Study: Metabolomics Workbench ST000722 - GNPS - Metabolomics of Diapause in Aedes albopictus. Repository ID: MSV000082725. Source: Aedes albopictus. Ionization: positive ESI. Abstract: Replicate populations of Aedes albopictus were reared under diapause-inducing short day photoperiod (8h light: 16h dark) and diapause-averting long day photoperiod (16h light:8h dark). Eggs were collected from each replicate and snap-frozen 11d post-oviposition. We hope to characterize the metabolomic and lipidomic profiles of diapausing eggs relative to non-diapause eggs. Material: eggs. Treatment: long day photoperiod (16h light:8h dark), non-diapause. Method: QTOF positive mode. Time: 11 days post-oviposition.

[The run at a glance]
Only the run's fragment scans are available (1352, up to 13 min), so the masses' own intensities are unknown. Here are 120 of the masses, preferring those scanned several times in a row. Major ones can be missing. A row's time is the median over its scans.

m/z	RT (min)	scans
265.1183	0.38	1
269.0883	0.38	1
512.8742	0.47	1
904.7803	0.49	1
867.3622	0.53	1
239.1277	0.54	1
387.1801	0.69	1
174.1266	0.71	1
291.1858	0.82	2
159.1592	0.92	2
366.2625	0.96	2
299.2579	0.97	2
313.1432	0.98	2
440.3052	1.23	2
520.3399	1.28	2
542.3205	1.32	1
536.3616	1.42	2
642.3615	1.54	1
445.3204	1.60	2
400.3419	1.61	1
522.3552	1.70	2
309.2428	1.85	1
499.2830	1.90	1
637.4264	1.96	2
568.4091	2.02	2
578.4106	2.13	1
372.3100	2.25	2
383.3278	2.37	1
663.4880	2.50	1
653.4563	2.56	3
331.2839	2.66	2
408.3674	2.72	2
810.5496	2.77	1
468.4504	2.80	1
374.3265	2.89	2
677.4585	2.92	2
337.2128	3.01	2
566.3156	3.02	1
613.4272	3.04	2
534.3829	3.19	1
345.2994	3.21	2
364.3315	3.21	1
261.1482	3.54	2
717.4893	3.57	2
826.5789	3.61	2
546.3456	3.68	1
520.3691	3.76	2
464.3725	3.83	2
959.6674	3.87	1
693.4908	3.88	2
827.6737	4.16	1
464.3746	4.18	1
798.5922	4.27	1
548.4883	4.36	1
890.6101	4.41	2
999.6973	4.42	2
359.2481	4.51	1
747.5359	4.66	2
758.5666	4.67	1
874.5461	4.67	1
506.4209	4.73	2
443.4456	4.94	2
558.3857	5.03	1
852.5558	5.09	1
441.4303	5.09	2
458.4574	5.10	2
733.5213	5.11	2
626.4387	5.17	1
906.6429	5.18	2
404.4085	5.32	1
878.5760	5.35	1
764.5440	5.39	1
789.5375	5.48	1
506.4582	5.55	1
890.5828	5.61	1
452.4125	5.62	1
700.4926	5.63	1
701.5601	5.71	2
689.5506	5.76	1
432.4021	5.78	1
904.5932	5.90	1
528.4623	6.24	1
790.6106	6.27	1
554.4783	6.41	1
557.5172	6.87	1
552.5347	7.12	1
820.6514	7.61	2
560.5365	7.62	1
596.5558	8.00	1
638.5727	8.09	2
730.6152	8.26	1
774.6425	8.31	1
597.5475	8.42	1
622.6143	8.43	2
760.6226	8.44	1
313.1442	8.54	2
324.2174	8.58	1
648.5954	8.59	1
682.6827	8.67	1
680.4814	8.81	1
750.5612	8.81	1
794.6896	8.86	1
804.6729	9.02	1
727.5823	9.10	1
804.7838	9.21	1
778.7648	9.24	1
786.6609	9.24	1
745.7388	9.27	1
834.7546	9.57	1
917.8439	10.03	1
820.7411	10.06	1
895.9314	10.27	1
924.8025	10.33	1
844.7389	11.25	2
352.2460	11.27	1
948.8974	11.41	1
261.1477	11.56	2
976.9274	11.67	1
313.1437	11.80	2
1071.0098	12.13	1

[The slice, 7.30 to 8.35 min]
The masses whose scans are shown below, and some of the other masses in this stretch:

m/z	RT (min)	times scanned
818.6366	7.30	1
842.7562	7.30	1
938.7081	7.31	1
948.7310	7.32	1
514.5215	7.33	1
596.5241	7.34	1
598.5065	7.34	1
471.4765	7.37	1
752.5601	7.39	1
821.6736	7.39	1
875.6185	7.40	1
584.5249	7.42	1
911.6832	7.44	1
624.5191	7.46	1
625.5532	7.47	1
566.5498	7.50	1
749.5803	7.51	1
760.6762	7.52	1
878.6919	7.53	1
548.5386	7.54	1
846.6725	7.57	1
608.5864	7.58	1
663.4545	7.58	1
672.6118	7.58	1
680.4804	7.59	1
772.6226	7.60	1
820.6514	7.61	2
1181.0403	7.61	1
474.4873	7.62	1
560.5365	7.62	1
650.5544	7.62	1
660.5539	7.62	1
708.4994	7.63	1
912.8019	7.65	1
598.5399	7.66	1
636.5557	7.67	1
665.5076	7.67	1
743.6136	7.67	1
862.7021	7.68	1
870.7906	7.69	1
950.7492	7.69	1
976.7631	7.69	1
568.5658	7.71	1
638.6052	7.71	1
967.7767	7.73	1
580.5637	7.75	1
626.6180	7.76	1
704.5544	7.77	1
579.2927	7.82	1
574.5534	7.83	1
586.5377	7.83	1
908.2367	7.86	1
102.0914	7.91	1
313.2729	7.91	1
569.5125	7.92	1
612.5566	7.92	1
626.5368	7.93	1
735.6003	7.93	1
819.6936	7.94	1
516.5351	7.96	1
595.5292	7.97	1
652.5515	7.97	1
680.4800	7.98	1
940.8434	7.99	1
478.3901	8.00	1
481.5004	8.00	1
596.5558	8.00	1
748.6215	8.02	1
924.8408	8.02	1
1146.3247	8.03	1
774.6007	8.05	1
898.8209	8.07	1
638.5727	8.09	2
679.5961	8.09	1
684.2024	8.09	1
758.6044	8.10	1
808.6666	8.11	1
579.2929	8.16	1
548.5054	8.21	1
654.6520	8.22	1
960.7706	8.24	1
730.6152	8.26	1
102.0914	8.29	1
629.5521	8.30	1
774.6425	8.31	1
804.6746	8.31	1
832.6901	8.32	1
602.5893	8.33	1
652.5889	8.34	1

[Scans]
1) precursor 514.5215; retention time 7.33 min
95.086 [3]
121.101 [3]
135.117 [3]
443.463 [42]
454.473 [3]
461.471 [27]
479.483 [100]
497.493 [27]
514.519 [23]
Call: Precursor loses NH3 to 497.493, H2O + NH3 to 479.483. Tentative formulas, best first: C32H68NO3+, score 0.85. Under C32H68NO3+: peaks explained: 497.493 C32H65O3+, 479.483 C32H63O2+, 461.471 C32H61O+, 443.463 C32H59+. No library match.

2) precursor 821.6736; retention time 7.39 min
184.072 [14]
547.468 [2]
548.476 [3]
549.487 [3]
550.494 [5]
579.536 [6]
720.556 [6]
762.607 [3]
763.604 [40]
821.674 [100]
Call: Best ion formula, uncertain: C45H94N2O8P+.
Peak assignments:
  m/z 184.072 C5H15NO4P+
  m/z 548.476 C31H67NO4P+
  m/z 550.494 C31H69NO4P+
  m/z 579.536 C37H71O4+
  m/z 720.556 C39H79NO8P+ loss of C6H15N
  m/z 821.674 C45H94N2O8P+ (precursor)

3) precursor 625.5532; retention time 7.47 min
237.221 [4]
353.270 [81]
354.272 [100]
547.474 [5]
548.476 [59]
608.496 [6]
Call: Best ion formula, uncertain: C37H73N2O5+. This ion alone may not settle the call.
Peak assignments:
  m/z 237.221 C16H29O+
  m/z 353.270 C21H37O4+
  m/z 547.474 C35H63O4+
  m/z 548.476 C35H64O4+•

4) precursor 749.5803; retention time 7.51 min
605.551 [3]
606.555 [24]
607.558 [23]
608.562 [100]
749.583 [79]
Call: Precursor loses C2H8NO4P to 608.562. Tentative formulas, best first: C40H82N2O8P+, score 0.20. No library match.

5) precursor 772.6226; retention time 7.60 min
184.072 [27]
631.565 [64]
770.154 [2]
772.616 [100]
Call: C44H87NO7P+; most likely C44H86NO7P as [M+H]+. No structure assigned. Likely class: Glycerophospholipids. A better scan would help confirm this.
Peak assignments:
  m/z 184.072 C5H15NO4P+
  m/z 631.565 C41H75O4+
  m/z 772.616 C44H87NO7P+ (precursor)

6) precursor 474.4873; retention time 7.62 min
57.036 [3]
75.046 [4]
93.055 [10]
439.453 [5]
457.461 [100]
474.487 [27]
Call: Precursor loses NH3 to 457.461. Small ions: 93.055 C3H9O3+. Formula: undetermined. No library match.

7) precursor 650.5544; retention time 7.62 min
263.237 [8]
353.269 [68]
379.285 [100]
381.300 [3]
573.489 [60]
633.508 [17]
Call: Tentative formulas, best first: C43H72NO3+, score 0.11. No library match.

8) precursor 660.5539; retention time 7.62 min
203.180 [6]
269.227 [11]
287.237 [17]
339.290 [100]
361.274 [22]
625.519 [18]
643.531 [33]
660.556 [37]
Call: [M+NH4]+ of DG 18:1_20:4, C41H70O5 (rule-based lipid annotation).
Peak assignments:
  m/z 203.180 C15H23+
  m/z 269.227 C20H29+
  m/z 287.237 C20H31O+
  m/z 339.290 C21H39O3+
  m/z 361.274 C23H37O3+
  m/z 625.519 C41H69O4+ loss of H2O + NH3
  m/z 643.531 C41H71O5+ loss of NH3
  m/z 660.556 C41H74NO5+ (precursor)

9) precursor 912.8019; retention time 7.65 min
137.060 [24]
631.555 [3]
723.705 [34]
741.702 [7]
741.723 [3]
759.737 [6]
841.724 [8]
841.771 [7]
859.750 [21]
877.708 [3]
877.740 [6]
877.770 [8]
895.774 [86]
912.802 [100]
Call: Composition C58H106NO6+; not identified further.
Peak assignments:
  m/z 137.060 C8H9O2+
  m/z 723.705 C50H91O2+ loss of C8H15NO4
  m/z 759.737 C54H95O+ loss of C4H11NO5
  m/z 841.724 C54H97O6+ loss of C4H9N
  m/z 859.750 C58H99O4+ loss of 2 H2O + NH3
  m/z 895.774 C58H103O6+ loss of NH3
  m/z 912.802 C58H106NO6+ (precursor)

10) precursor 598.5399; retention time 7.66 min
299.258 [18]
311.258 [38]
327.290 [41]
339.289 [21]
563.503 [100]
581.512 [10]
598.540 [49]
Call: Level 3: DG 33:1 | C36H68O5 | [M+NH4]+. Sum composition; the individual chains are not resolved.
Peak assignments:
  m/z 299.258 C18H35O3+
  m/z 311.258 C19H35O3+
  m/z 327.290 C20H39O3+
  m/z 339.289 C21H39O3+
  m/z 563.503 C36H67O4+ loss of H2O + NH3
  m/z 581.512 C36H69O5+ loss of NH3
  m/z 598.540 C36H72NO5+ (precursor)

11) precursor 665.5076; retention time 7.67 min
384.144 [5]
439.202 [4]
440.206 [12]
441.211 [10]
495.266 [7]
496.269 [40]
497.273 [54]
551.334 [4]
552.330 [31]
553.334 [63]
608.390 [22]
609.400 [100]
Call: Elutes with scan 8, and together they fit one molecule, C41H70O5, as [M+NH4]+ there and [M+Na]+ here. That would make the ion C41H70NaO5+.

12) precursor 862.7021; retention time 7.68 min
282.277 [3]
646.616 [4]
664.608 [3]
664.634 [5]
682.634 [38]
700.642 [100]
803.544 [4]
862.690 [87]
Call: Tentatively CCCCCCCCCCCCCCC(O)C(O)C(COC1OC(CO)C(O)C(O)C1O)NC(=O)CCCCCCCCCCCCCCCCOCCCCOCCC or a related isomer (C48H95NO11, [M+H]+).
Peak assignments:
  m/z 682.634 C42H84NO5+ loss of C6H12O6
  m/z 700.642 C42H86NO6+ loss of C6H10O5
  m/z 862.690 C48H96NO11+ (precursor)
Chance of each structure for C48H95NO11 [M+H]+:
  5% CCCCCCCCCCCCCCC(O)C(O)C(COC1OC(CO)C(O)C(O)C1O)NC(=O)CCCCCCCCCCCCCCCCOCCCCOCCC
  4% CCCCCCCCCCCCCCC(O)C(O)C(COC1OC(CO)C(O)C(O)C1O)NC(=O)CCCCCCCCCCCCCCOCCCCCCOCCC
  91% other

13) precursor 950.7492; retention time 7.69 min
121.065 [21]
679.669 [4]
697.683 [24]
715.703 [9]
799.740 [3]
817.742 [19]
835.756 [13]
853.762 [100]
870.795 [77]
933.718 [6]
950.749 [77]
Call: Precursor loses SO3 to 870.795. Small ions: 121.065 C8H9O+. Formula: undetermined. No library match.

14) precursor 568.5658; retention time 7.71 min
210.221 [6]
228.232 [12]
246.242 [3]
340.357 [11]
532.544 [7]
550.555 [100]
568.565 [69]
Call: Likely the lipid Cer 36:0;O2 (C36H73NO3, [M+H]+).
Peak assignments:
  m/z 210.221 C14H28N+
  m/z 228.232 C14H30NO+
  m/z 340.357 C22H46NO+
  m/z 532.544 C36H70NO+ loss of 2 H2O
  m/z 550.555 C36H72NO2+ loss of H2O
  m/z 568.565 C36H74NO3+ (precursor)

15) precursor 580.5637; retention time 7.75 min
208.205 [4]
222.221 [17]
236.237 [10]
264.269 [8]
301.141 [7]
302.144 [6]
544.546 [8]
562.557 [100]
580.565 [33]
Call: C37H74NO3+; most likely C37H73NO3 as [M+H]+. No structure assigned. A better scan would help confirm this.
Peak assignments:
  m/z 208.205 C14H26N+
  m/z 222.221 C15H28N+
  m/z 236.237 C16H30N+
  m/z 264.269 C18H34N+
  m/z 544.546 C37H70NO+ loss of 2 H2O
  m/z 562.557 C37H72NO2+ loss of H2O
  m/z 580.565 C37H74NO3+ (precursor)

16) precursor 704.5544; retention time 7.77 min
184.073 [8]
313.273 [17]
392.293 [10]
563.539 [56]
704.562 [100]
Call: Composition C39H79NO7P+; not identified further. Likely class: Glycerophospholipids.
Peak assignments:
  m/z 184.073 C5H15NO4P+
  m/z 313.273 C19H37O3+
  m/z 392.293 C20H43NO4P+
  m/z 563.539 C37H71O3+ loss of C2H8NO4P
  m/z 704.562 C39H79NO7P+ (precursor)

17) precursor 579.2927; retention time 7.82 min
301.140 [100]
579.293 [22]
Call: Best ion formula, uncertain: C32H44NaO8+.
Peak assignments:
  m/z 301.140 C16H22NaO4+
  m/z 579.293 C32H44NaO8+ (precursor)

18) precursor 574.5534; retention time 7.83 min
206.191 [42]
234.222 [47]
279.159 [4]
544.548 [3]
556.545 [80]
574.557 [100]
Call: Composition C38H72NO2+; not identified further.
Peak assignments:
  m/z 206.191 C14H24N+
  m/z 234.222 C16H28N+
  m/z 556.545 C38H70NO+ loss of H2O
  m/z 574.557 C38H72NO2+ (precursor)

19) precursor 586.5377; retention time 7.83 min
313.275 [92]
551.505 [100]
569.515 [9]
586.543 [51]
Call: DG 16:0_16:0, C35H68O5, [M+NH4]+; diacylglycerol by its class-specific fragments.
Peak assignments:
  m/z 313.275 C19H37O3+
  m/z 551.505 C35H67O4+ loss of H2O + NH3
  m/z 569.515 C35H69O5+ loss of NH3
  m/z 586.543 C35H72NO5+ (precursor)

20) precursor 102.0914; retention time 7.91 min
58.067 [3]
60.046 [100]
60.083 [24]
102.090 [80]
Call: Best ion formula, uncertain: C5H12NO+.

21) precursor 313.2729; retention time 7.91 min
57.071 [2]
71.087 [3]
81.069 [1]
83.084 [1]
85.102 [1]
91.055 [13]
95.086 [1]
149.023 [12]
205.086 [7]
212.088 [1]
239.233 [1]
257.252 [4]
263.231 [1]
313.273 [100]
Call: Composition C19H37O3+; not identified further. May be an in-source fragment.

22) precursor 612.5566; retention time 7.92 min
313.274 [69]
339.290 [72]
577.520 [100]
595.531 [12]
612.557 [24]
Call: Lipid: DG 16:0_18:1 (C37H70O5, [M+NH4]+).
Peak assignments:
  m/z 313.274 C19H37O3+
  m/z 339.290 C21H39O3+
  m/z 577.520 C37H69O4+ loss of H2O + NH3
  m/z 595.531 C37H71O5+ loss of NH3
  m/z 612.557 C37H74NO5+ (precursor)

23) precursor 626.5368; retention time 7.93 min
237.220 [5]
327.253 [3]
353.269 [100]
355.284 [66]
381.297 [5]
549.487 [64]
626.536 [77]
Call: Best ion formula, uncertain: C37H72NO6+.
Peak assignments:
  m/z 237.220 C16H29O+
  m/z 353.269 C21H37O4+
  m/z 355.284 C21H39O4+
  m/z 381.297 C23H41O4+
  m/z 549.487 C35H65O4+ loss of C2H7NO2
  m/z 626.536 C37H72NO6+ (precursor)

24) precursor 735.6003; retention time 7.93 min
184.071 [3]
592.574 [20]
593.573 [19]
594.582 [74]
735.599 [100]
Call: Likely the lipid PE-Cer 38:0;O3 (C40H83N2O7P, [M+H]+).
Peak assignments:
  m/z 594.582 C38H76NO3+ loss of C2H8NO4P
  m/z 735.599 C40H84N2O7P+ (precursor)

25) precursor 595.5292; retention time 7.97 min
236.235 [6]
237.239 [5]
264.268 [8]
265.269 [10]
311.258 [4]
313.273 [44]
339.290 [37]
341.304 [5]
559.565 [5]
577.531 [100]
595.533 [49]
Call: Appears at about the same time as scan 22, and together they fit one molecule, C37H70O5, as [M+NH4]+ there and [M+H]+ here. So this ion is probably C37H71O5+.

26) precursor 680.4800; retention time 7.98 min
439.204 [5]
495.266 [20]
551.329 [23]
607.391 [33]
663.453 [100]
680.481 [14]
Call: [M+NH4]+ of C42H63O4P, probably Tris(2,4-di-tert-butylphenyl)phosphate, CC(C)(C)c1ccc(OP(=O)(Oc2ccc(C(C)(C)C)cc2C(C)(C)C)Oc2ccc(C(C)(C)C)cc2C(C)(C)C)c(C(C)(C)C)c1. Likely class: Organic phosphoric acids and derivatives.
Peak assignments:
  m/z 439.204 C26H32O4P+
  m/z 495.266 C30H40O4P+ loss of C12H27N
  m/z 551.329 C34H48O4P+ loss of C8H19N
  m/z 607.391 C38H56O4P+ loss of C4H11N
  m/z 663.453 C42H64O4P+ loss of NH3
  m/z 680.481 C42H67NO4P+ (precursor)
Chance of each structure for C42H63O4P [M+NH4]+:
  73% Tris(2,4-di-tert-butylphenyl)phosphate, CC(C)(C)c1ccc(OP(=O)(Oc2ccc(C(C)(C)C)cc2C(C)(C)C)Oc2ccc(C(C)(C)C)cc2C(C)(C)C)c(C(C)(C)C)c1
  4% tris(3,5-ditert-butylphenyl) phosphate, CC(C)(C)c1cc(OP(=O)(Oc2cc(C(C)(C)C)cc(C(C)(C)C)c2)Oc2cc(C(C)(C)C)cc(C(C)(C)C)c2)cc(C(C)(C)C)c1
  23% other

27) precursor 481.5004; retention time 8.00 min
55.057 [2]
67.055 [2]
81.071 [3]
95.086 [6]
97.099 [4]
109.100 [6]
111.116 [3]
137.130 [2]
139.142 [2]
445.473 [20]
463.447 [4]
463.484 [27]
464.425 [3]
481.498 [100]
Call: C32H65O2+; most likely C32H64O2 as [M+H]+. No structure assigned. Likely class: Fatty Acyls.
Peak assignments:
  m/z 81.071 C6H9+
  m/z 95.086 C7H11+
  m/z 109.100 C8H13+
  m/z 111.116 C8H15+
  m/z 445.473 C32H61+ loss of 2 H2O
  m/z 463.484 C32H63O+ loss of H2O
  m/z 481.498 C32H65O2+ (precursor)

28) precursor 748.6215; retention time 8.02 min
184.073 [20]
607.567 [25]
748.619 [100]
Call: Likely the lipid PC O-34:0 (C42H86NO7P, [M+H]+).
Peak assignments:
  m/z 184.073 C5H15NO4P+
  m/z 607.567 C39H75O4+
  m/z 748.619 C42H87NO7P+ (precursor)

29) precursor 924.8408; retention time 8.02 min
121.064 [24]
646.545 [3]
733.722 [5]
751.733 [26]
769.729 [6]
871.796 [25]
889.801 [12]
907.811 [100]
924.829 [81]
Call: Precursor loses NH3 to 907.811, H2O + NH3 to 889.801. Formula: undetermined. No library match.

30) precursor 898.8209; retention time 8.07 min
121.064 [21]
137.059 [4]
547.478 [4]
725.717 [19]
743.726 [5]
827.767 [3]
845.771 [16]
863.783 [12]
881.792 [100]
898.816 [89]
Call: Precursor loses NH3 to 881.792, H2O + NH3 to 863.783. Formula: undetermined. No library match.

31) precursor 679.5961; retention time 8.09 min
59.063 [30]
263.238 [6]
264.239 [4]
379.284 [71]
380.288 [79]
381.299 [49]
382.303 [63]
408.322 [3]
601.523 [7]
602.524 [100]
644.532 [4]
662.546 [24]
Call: Best ion formula, uncertain: C41H79N2O5+. This ion alone may not settle the call.
Peak assignments:
  m/z 263.238 C18H31O+
  m/z 379.284 C23H39O4+
  m/z 381.299 C23H41O4+
  m/z 602.524 C39H70O4+•

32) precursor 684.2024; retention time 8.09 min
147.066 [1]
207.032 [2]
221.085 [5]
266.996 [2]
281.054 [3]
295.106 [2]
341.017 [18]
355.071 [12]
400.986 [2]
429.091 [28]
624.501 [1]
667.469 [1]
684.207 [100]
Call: Likely siloxane background ion.

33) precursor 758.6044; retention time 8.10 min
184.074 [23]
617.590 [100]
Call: Best ion formula, uncertain: C43H85NO7P+. Likely class: Glycerophospholipids.
Peak assignments:
  m/z 184.074 C5H15NO4P+
  m/z 617.590 C41H77O3+ loss of C2H8NO4P

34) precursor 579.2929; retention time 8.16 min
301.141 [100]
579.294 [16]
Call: Best ion formula, uncertain: C32H44NaO8+. A better scan would help confirm this.

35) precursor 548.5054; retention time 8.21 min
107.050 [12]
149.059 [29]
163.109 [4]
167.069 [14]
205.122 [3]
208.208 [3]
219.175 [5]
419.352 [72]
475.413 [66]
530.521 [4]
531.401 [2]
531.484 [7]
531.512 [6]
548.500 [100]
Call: [M+NH4]+ of C35H62O3; probably Irganox 1076, CCCCCCCCCCCCCCCCCCOC(=O)CCc1cc(C(C)(C)C)c(O)c(C(C)(C)C)c1 or a near isomer. Likely class: Fatty Acyls.
Peak assignments:
  m/z 107.050 C7H7O+
  m/z 149.059 C9H9O2+
  m/z 167.069 C9H11O3+
  m/z 219.175 C15H23O+
  m/z 419.352 C27H47O3+ loss of C8H19N
  m/z 475.413 C31H55O3+ loss of C4H11N
  m/z 548.500 C35H66NO3+ (precursor)

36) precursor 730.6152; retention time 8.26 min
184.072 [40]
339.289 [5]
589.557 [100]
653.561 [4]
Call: Best ion formula, uncertain: C42H85NO6P+. This ion alone may not settle the call.
Peak assignments:
  m/z 184.072 C5H15NO4P+
  m/z 339.289 C21H39O3+
  m/z 589.557 C39H73O3+

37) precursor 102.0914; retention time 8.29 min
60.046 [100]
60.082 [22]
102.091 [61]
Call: Best ion formula, uncertain: C5H12NO+.

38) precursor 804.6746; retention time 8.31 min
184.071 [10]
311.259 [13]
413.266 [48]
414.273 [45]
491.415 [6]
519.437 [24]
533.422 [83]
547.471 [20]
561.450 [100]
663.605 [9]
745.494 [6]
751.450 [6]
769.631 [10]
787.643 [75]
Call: Best ion formula, uncertain: C49H90NO7+.
Peak assignments:
  m/z 311.259 C19H35O3+
  m/z 413.266 C26H37O4+
  m/z 414.273 C26H38O4+•
  m/z 519.437 C33H59O4+
  m/z 533.422 C33H57O5+
  m/z 547.471 C35H63O4+
  m/z 561.450 C35H61O5+
  m/z 663.605 C46H79O2+
  m/z 769.631 C49H85O6+ loss of H2O + NH3
  m/z 787.643 C49H87O7+ loss of NH3

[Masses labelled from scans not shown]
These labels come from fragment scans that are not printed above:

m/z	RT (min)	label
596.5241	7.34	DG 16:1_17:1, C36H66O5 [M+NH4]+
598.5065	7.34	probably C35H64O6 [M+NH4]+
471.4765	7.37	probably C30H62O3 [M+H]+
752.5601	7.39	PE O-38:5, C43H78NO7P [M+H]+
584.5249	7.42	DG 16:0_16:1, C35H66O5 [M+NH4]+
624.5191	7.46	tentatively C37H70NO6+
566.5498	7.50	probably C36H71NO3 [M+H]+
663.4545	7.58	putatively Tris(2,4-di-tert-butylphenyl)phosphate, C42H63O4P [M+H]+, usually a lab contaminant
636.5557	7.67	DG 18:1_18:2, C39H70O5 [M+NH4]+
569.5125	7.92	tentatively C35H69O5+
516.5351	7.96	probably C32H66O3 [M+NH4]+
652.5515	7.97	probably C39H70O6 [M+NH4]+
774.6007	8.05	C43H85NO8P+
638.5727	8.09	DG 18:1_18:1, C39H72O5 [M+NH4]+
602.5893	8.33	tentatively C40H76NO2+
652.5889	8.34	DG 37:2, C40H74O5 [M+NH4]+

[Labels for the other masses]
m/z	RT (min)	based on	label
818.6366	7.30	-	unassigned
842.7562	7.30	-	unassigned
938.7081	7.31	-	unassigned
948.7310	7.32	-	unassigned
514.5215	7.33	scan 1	unassigned
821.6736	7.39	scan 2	tentatively C45H94N2O8P+
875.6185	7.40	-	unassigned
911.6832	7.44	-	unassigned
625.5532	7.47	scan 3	tentatively C37H73N2O5+
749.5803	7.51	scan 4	unassigned
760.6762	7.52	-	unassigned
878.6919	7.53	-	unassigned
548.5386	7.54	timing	probably [M+H-H2O]+ of the molecule that gives 566.5498 (C36H71NO3)
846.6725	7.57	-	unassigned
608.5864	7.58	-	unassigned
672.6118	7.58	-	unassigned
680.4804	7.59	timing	probably [M+NH4]+ of the molecule that gives 663.4545 (putatively Tris(2,4-di-tert-butylphenyl)phosphate), usually a lab contaminant
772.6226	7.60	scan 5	probably C44H86NO7P [M+H]+
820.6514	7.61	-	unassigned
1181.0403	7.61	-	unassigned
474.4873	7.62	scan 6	unassigned
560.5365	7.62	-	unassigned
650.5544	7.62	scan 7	unassigned
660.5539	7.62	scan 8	DG 18:1_20:4, C41H70O5 [M+NH4]+
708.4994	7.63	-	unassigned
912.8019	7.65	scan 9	C58H106NO6+
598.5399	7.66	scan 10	DG 33:1, C36H68O5 [M+NH4]+
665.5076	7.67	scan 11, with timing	probably [M+Na]+ of the molecule that gives 660.5539 (DG 18:1_20:4)
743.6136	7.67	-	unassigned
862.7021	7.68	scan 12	tentatively CCCCCCCCCCCCCCC(O)C(O)C(COC1OC(CO)C(O)C(O)C1O)NC(=O)CCCCCCCCCCCCCCCCOCCCCOCCC or an isomer, C48H95NO11 [M+H]+
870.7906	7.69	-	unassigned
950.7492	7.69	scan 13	unassigned
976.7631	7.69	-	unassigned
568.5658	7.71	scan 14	likely Cer 36:0;O2, C36H73NO3 [M+H]+
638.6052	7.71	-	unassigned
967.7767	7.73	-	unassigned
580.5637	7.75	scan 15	probably C37H73NO3 [M+H]+
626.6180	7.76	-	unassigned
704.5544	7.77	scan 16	C39H79NO7P+
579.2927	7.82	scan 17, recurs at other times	tentatively C32H44NaO8+ (perhaps background, or a peak's tail)
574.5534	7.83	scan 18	C38H72NO2+
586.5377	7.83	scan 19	DG 16:0_16:0, C35H68O5 [M+NH4]+
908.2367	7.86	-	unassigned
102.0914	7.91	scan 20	tentatively C5H12NO+
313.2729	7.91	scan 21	probably C19H37O3+
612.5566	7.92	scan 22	DG 16:0_18:1, C37H70O5 [M+NH4]+
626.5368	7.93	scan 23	tentatively C37H72NO6+
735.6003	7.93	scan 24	likely PE-Cer 38:0;O3, C40H83N2O7P [M+H]+
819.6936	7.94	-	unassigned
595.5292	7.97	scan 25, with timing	probably [M+H]+ of the molecule that gives 612.5566 (DG 16:0_18:1)
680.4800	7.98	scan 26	likely Tris(2,4-di-tert-butylphenyl)phosphate, C42H63O4P [M+NH4]+, usually a lab contaminant
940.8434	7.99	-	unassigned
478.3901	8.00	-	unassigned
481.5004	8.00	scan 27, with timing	probably [M+H-H2O]+ of the molecule that gives 516.5351 (C32H66O3)
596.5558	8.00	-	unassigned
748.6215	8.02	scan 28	likely PC O-34:0, C42H86NO7P [M+H]+
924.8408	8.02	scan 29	unassigned
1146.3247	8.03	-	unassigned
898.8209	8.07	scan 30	unassigned
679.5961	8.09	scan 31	tentatively C41H79N2O5+
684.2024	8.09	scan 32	probably a siloxane background ion
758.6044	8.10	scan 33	tentatively C43H85NO7P+
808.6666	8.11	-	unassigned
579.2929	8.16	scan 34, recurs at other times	tentatively C32H44NaO8+ (perhaps background, or a peak's tail)
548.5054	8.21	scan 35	likely Irganox 1076 or an isomer, C35H62O3 [M+NH4]+, usually a lab contaminant
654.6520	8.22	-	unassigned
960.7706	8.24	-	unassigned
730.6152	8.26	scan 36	tentatively C42H85NO6P+
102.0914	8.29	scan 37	tentatively C5H12NO+
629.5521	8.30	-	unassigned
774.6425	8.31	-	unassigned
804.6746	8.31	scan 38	tentatively C49H90NO7+
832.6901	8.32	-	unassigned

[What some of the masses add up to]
- At 7.50 min, 2 masses probably come from one molecule, C36H71NO3: 566.5498 [M+H]+ and 548.5386 [M+H-H2O]+.
- At 7.58 min, 2 masses probably come from one molecule, putatively Tris(2,4-di-tert-butylphenyl)phosphate (C42H63O4P), usually a lab contaminant: 663.4545 [M+H]+ and 680.4804 [M+NH4]+.
- At 7.62 min, 2 masses probably come from one molecule, DG 18:1_20:4 (C41H70O5): 660.5539 [M+NH4]+ and 665.5076 [M+Na]+.
- At 7.92 min, 2 masses probably come from one molecule, DG 16:0_18:1 (C37H70O5): 612.5566 [M+NH4]+ and 595.5292 [M+H]+.
- At 7.96 min, 2 masses probably come from one molecule, C32H66O3: 516.5351 [M+NH4]+ and 481.5004 [M+H-H2O]+.